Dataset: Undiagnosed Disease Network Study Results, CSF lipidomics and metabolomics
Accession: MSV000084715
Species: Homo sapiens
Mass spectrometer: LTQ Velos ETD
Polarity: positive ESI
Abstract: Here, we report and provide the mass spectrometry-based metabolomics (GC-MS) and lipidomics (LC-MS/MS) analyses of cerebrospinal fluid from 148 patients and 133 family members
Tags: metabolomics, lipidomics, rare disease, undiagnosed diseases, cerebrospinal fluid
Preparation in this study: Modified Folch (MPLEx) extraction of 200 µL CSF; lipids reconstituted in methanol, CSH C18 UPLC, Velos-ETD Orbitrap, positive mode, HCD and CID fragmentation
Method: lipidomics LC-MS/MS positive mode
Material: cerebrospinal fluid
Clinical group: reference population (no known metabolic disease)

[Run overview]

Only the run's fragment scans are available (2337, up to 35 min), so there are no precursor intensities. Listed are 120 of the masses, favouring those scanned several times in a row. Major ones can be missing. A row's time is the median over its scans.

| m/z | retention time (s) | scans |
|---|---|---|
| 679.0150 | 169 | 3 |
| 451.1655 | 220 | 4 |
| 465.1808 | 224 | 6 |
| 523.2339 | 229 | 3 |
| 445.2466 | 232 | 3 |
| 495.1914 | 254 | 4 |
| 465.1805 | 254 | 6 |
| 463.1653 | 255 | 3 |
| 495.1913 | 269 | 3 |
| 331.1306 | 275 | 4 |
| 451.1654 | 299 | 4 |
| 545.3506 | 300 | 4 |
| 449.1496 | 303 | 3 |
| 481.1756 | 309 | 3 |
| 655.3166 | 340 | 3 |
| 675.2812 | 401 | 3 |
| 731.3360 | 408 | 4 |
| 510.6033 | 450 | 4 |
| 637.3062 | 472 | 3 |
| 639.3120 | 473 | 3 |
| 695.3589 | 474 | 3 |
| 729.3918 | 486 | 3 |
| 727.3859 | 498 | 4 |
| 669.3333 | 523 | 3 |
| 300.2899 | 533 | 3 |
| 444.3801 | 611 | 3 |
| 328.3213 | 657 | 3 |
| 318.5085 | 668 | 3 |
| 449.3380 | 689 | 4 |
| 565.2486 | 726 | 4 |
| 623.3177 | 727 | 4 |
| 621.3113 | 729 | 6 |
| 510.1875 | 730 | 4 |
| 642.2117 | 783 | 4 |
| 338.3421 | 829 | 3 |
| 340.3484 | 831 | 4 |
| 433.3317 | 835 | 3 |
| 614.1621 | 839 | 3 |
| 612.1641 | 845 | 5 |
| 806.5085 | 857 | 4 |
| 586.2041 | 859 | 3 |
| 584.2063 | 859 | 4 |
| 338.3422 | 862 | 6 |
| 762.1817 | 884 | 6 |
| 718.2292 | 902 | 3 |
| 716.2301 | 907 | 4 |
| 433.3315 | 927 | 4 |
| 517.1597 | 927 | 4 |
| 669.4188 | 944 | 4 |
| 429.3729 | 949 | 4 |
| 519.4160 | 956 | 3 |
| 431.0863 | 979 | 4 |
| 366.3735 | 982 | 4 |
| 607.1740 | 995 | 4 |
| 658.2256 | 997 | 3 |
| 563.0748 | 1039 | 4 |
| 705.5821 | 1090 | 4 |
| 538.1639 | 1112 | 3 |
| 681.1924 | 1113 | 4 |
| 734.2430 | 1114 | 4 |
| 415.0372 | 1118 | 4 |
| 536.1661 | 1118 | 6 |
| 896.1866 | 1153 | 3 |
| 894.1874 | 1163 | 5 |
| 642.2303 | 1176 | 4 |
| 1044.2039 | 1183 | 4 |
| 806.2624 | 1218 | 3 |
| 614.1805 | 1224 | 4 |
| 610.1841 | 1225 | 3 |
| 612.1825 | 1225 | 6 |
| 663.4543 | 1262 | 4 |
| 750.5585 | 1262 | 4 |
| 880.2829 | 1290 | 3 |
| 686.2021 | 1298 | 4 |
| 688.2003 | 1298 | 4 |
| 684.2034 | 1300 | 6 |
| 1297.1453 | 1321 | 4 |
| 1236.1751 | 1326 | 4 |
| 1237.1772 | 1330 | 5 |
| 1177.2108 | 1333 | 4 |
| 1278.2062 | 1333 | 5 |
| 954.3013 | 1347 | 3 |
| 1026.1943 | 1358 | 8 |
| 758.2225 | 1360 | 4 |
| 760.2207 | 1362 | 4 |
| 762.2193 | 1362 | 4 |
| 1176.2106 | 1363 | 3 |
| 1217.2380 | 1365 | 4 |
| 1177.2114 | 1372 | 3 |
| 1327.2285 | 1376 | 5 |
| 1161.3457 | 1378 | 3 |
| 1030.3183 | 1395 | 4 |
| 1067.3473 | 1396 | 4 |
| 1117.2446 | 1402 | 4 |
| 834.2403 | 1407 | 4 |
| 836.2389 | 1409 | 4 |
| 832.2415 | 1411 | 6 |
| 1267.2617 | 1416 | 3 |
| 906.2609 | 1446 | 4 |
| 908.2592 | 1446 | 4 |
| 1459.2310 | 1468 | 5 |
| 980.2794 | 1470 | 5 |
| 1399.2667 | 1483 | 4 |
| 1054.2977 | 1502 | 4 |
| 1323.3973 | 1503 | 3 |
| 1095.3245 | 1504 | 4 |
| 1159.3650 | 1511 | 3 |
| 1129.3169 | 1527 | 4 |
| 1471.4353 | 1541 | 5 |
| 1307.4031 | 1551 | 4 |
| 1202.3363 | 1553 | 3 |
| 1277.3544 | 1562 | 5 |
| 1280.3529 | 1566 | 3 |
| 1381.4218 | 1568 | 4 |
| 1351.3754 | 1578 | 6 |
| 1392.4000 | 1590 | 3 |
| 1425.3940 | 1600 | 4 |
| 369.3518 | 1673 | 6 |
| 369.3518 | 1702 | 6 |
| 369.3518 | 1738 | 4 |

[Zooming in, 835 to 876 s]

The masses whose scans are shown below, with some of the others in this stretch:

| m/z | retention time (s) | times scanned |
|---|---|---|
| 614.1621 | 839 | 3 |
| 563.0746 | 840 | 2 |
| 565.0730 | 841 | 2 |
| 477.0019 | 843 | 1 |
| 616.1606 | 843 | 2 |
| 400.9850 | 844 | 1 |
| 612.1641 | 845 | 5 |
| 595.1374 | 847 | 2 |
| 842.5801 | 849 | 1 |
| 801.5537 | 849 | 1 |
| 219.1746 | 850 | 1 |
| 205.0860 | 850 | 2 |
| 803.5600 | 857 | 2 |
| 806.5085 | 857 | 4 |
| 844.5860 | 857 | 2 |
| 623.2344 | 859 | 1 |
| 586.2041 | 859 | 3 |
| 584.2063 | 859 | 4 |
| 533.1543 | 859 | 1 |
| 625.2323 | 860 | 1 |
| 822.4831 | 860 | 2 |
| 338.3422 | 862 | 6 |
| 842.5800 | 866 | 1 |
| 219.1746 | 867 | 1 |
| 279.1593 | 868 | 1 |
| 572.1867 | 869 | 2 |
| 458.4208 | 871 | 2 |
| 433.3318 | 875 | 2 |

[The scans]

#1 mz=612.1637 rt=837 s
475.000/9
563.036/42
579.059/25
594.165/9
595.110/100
Likely siloxane background ion. A better scan would help confirm this.

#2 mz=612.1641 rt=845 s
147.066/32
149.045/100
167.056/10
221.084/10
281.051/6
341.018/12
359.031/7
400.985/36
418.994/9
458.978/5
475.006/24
Likely siloxane background ion.

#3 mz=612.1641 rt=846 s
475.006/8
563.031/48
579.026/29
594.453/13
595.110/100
Likely siloxane background ion. A better scan would help confirm this.

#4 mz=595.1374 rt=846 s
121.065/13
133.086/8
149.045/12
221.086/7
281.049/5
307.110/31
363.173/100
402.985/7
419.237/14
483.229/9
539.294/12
Fragments with one fitting formula: 133.086 C6H13O3+, 121.065 C8H9O+.

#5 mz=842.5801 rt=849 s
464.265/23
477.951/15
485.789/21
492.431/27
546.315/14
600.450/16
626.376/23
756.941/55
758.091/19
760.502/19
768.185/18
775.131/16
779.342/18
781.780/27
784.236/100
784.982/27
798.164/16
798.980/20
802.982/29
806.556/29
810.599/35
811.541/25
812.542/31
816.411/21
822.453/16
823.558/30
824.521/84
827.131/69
Ion formula probably C50H76N5O6+. This ion alone may not settle the call.

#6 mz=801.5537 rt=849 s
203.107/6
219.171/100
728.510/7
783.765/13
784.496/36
Tentatively Irganox 3114, CC(C)(C)c1cc(Cn2c(=O)n(Cc3cc(C(C)(C)C)c(O)c(C(C)(C)C)c3)c(=O)n(Cc3cc(C(C)(C)C)c(O)c(C(C)(C)C)c3)c2=O)cc(C(C)(C)C)c1O (C48H69N3O6, [M+NH4]+). A better scan would help confirm this.
Fragment ions:
- m/z 203.107 C13H15O2+
- m/z 219.171 C10H23N2O3+
Candidates for C48H69N3O6 [M+NH4]+, with the chance of each:
- Irganox 3114, CC(C)(C)c1cc(Cn2c(=O)n(Cc3cc(C(C)(C)C)c(O)c(C(C)(C)C)c3)c(=O)n(Cc3cc(C(C)(C)C)c(O)c(C(C)(C)C)c3)c2=O)cc(C(C)(C)C)c1O (61%)
- none of these (39%)

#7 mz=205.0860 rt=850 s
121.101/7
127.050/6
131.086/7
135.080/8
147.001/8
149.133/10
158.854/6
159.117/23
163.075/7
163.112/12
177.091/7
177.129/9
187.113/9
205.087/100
The ion is C12H13O3+. A better scan would help confirm this.

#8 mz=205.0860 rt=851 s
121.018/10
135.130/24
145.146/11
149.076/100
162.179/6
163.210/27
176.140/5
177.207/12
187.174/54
Ion formula probably C12H13O3+. A better scan would help confirm this. Much of the strong signal is not assigned to this ion.

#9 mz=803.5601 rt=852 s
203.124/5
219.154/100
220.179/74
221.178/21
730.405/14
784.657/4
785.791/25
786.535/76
Ion formula probably C48H73N4O6+. The selected precursor is its M+2 isotope peak.

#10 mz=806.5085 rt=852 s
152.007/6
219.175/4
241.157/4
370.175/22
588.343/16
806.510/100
[M+Na]+ of C48H69N3O6; a weak lead is CC(C)Cc1cc(Cn2c(=O)n(Cc3cc(CC(C)C)c(O)c(C(C)(C)C)c3)c(=O)n(Cc3cc(CC(C)C)c(O)c(C(C)(C)C)c3)c2=O)cc(C(C)(C)C)c1O or something close to it. Likely class: Benzene and substituted derivatives.
Fragment ions:
- m/z 152.007 C3H3N3NaO3+
- m/z 219.175 C15H23O+
- m/z 241.157 C15H22NaO+
- m/z 370.175 C18H25N3NaO4+
- m/z 806.510 C48H69N3NaO6+ (precursor)

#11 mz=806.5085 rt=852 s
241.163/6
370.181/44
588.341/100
Ion C48H69N3NaO6+, likely [M+Na]+ of C48H69N3O6; structure open. A better scan would help confirm this.
Fragment ions:
- m/z 370.181 C25H24NO2+
- m/z 588.341 C33H47N3NaO5+

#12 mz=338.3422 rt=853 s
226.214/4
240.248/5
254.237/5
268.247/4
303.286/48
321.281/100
Ion formula probably C22H44NO+. A better scan would help confirm this. Much of the strong signal is not assigned to this ion.

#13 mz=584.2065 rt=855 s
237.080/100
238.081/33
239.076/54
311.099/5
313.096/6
Candidate ion formulas, none certain: C29H34N3O8S+ 0.19.

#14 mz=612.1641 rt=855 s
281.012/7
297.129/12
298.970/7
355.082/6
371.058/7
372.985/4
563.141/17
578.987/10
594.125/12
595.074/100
Likely siloxane background ion. A better scan would help confirm this.

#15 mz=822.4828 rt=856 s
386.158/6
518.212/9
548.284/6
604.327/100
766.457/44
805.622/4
Elutes with scan 10, and the two masses fit one molecule, C48H69N3O6, as [M+Na]+ there and [M+K]+ here. So this ion is probably C48H69KN3O6+.
Fragment ions:
- m/z 604.327 C34H49KN2O5+•
- m/z 766.457 C45H65KN3O5+ (C3H4O lost)

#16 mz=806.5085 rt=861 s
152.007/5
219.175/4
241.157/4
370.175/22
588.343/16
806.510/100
[M+Na]+ of C48H69N3O6; a weak lead is CC(C)Cc1cc(Cn2c(=O)n(Cc3cc(CC(C)C)c(O)c(C(C)(C)C)c3)c(=O)n(Cc3cc(CC(C)C)c(O)c(C(C)(C)C)c3)c2=O)cc(C(C)(C)C)c1O or something close to it. Likely class: Benzene and substituted derivatives.
Fragment ions:
- m/z 152.007 C3H3N3NaO3+
- m/z 219.175 C15H23O+
- m/z 241.157 C15H22NaO+
- m/z 370.175 C18H25N3NaO4+
- m/z 806.510 C48H69N3NaO6+ (precursor)

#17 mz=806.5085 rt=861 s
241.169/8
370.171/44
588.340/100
Ion C48H69N3NaO6+, likely [M+Na]+ of C48H69N3O6; structure open. A better scan would help confirm this.
Fragment ions:
- m/z 588.340 C33H47N3NaO5+

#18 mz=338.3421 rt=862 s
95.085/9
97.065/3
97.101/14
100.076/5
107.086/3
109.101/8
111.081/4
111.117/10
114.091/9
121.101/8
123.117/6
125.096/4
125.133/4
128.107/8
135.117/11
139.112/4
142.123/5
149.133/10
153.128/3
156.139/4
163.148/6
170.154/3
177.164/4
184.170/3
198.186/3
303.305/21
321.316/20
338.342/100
Ion C22H44NO+, likely [M+H]+ of C22H43NO; structure open. Likely class: Fatty Acyls.
Fragment ions:
- m/z 95.085 C7H11+
- m/z 97.065 C6H9O+
- m/z 97.101 C7H13+
- m/z 100.076 C5H10NO+
- m/z 107.086 C8H11+
- m/z 109.101 C8H13+
- m/z 111.081 C7H11O+
- m/z 111.117 C8H15+
- m/z 114.091 C6H12NO+
- m/z 121.101 C9H13+
- m/z 123.117 C9H15+
- m/z 125.096 C8H13O+
- m/z 125.133 C9H17+
- m/z 128.107 C7H14NO+
- m/z 135.117 C10H15+
- m/z 139.112 C9H15O+ (C13H29N lost)
- m/z 142.123 C8H16NO+ (C14H28 lost)
- m/z 149.133 C11H17+
- m/z 153.128 C10H17O+ (C12H27N lost)
- m/z 156.139 C9H18NO+ (C13H26 lost)
- m/z 163.148 C12H19+
- m/z 170.154 C10H20NO+ (C12H24 lost)
- m/z 177.164 C13H21+
- m/z 184.170 C11H22NO+ (C11H22 lost)
- m/z 198.186 C12H24NO+ (C10H20 lost)
- m/z 303.305 C22H39+ (H2O + NH3 lost)
- m/z 321.316 C22H41O+ (NH3 lost)
- m/z 338.342 C22H44NO+ (precursor)

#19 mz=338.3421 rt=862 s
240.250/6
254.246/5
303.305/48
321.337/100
The ion is C22H44NO+. A better scan would help confirm this.

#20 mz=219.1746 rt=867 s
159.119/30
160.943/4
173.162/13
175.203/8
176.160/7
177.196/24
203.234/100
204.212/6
Ion formula probably C15H23O+. A better scan would help confirm this. Much of the strong signal is not assigned to this ion.

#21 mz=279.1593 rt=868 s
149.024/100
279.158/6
Ion C16H23O4+, likely [M+H]+ of C16H22O4; structure open. Likely class: Benzene and substituted derivatives.
Fragment ions:
- m/z 149.024 C8H5O3+ (C8H18O lost)
- m/z 279.158 C16H23O4+ (precursor)

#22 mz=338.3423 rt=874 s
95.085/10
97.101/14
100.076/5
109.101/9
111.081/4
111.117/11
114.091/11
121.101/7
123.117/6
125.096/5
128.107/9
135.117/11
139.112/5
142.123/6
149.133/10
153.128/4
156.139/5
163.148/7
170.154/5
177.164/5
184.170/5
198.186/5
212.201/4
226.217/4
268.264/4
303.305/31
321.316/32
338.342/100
C22H43NO, seen as [M+H]+: FA 22:1 amide. (fatty acid amide).
Fragment ions:
- m/z 97.101 C7H13+
- m/z 109.101 C8H13+
- m/z 111.117 C8H15+
- m/z 114.091 C6H12NO+
- m/z 121.101 C9H13+
- m/z 123.117 C9H15+
- m/z 128.107 C7H14NO+
- m/z 135.117 C10H15+
- m/z 139.112 C9H15O+ (C13H29N lost)
- m/z 142.123 C8H16NO+ (C14H28 lost)
- m/z 149.133 C11H17+
- m/z 153.128 C10H17O+ (C12H27N lost)
- m/z 156.139 C9H18NO+ (C13H26 lost)
- m/z 163.148 C12H19+
- m/z 170.154 C10H20NO+ (C12H24 lost)
- m/z 177.164 C13H21+
- m/z 184.170 C11H22NO+ (C11H22 lost)
- m/z 198.186 C12H24NO+ (C10H20 lost)
- m/z 212.201 C13H26NO+ (C9H18 lost)
- m/z 226.217 C14H28NO+ (C8H16 lost)
- m/z 268.264 C17H34NO+ (C5H10 lost)
- m/z 303.305 C22H39+ (H2O + NH3 lost)
- m/z 321.316 C22H41O+ (NH3 lost)
- m/z 338.342 C22H44NO+ (precursor)

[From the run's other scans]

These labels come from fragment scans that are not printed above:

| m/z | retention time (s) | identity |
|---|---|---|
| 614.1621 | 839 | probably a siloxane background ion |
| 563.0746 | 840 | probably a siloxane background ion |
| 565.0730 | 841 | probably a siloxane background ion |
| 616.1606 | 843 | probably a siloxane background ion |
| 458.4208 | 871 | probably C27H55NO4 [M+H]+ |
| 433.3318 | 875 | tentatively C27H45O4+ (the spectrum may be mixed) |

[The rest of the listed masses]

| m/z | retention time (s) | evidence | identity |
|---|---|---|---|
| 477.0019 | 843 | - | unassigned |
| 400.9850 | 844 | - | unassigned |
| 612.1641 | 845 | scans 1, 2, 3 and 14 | probably a siloxane background ion |
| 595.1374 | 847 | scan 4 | unassigned |
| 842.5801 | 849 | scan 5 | tentatively C50H76N5O6+ |
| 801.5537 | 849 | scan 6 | tentatively Irganox 3114, C48H69N3O6 [M+NH4]+, usually a lab contaminant |
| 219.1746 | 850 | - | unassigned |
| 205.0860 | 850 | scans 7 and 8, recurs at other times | probably C12H13O3+ (perhaps background, or a peak's tail) |
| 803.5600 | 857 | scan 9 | perhaps an isotope peak of C48H73N4O6+ |
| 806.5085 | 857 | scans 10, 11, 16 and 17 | tentatively CC(C)Cc1cc(Cn2c(=O)n(Cc3cc(CC(C)C)c(O)c(C(C)(C)C)c3)c(=O)n(Cc3cc(CC(C)C)c(O)c(C(C)(C)C)c3)c2=O)cc(C(C)(C)C)c1O or an isomer, C48H69N3O6 [M+Na]+, usually a lab contaminant |
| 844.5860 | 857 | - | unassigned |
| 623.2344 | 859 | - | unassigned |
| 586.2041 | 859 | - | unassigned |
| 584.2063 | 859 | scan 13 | unassigned |
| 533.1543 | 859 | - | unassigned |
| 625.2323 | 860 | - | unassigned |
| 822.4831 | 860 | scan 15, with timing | probably [M+K]+ of the molecule that gives 806.5085 (C48H69N3O6), usually a lab contaminant |
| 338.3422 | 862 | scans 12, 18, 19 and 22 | putatively FA 22:1 amide, C22H43NO [M+H]+, usually a lab contaminant |
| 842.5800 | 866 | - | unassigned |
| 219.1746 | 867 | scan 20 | tentatively C15H23O+ (the spectrum may be mixed) |
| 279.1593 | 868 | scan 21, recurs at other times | probably C16H22O4 [M+H]+ (perhaps background, or a peak's tail) |
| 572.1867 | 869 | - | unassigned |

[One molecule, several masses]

- At 857 s, 2 masses probably come from one molecule, tentatively CC(C)Cc1cc(Cn2c(=O)n(Cc3cc(CC(C)C)c(O)c(C(C)(C)C)c3)c(=O)n(Cc3cc(CC(C)C)c(O)c(C(C)(C)C)c3)c2=O)cc(C(C)(C)C)c1O or an isomer (C48H69N3O6), usually a lab contaminant: 806.5085 [M+Na]+ and 822.4831 [M+K]+.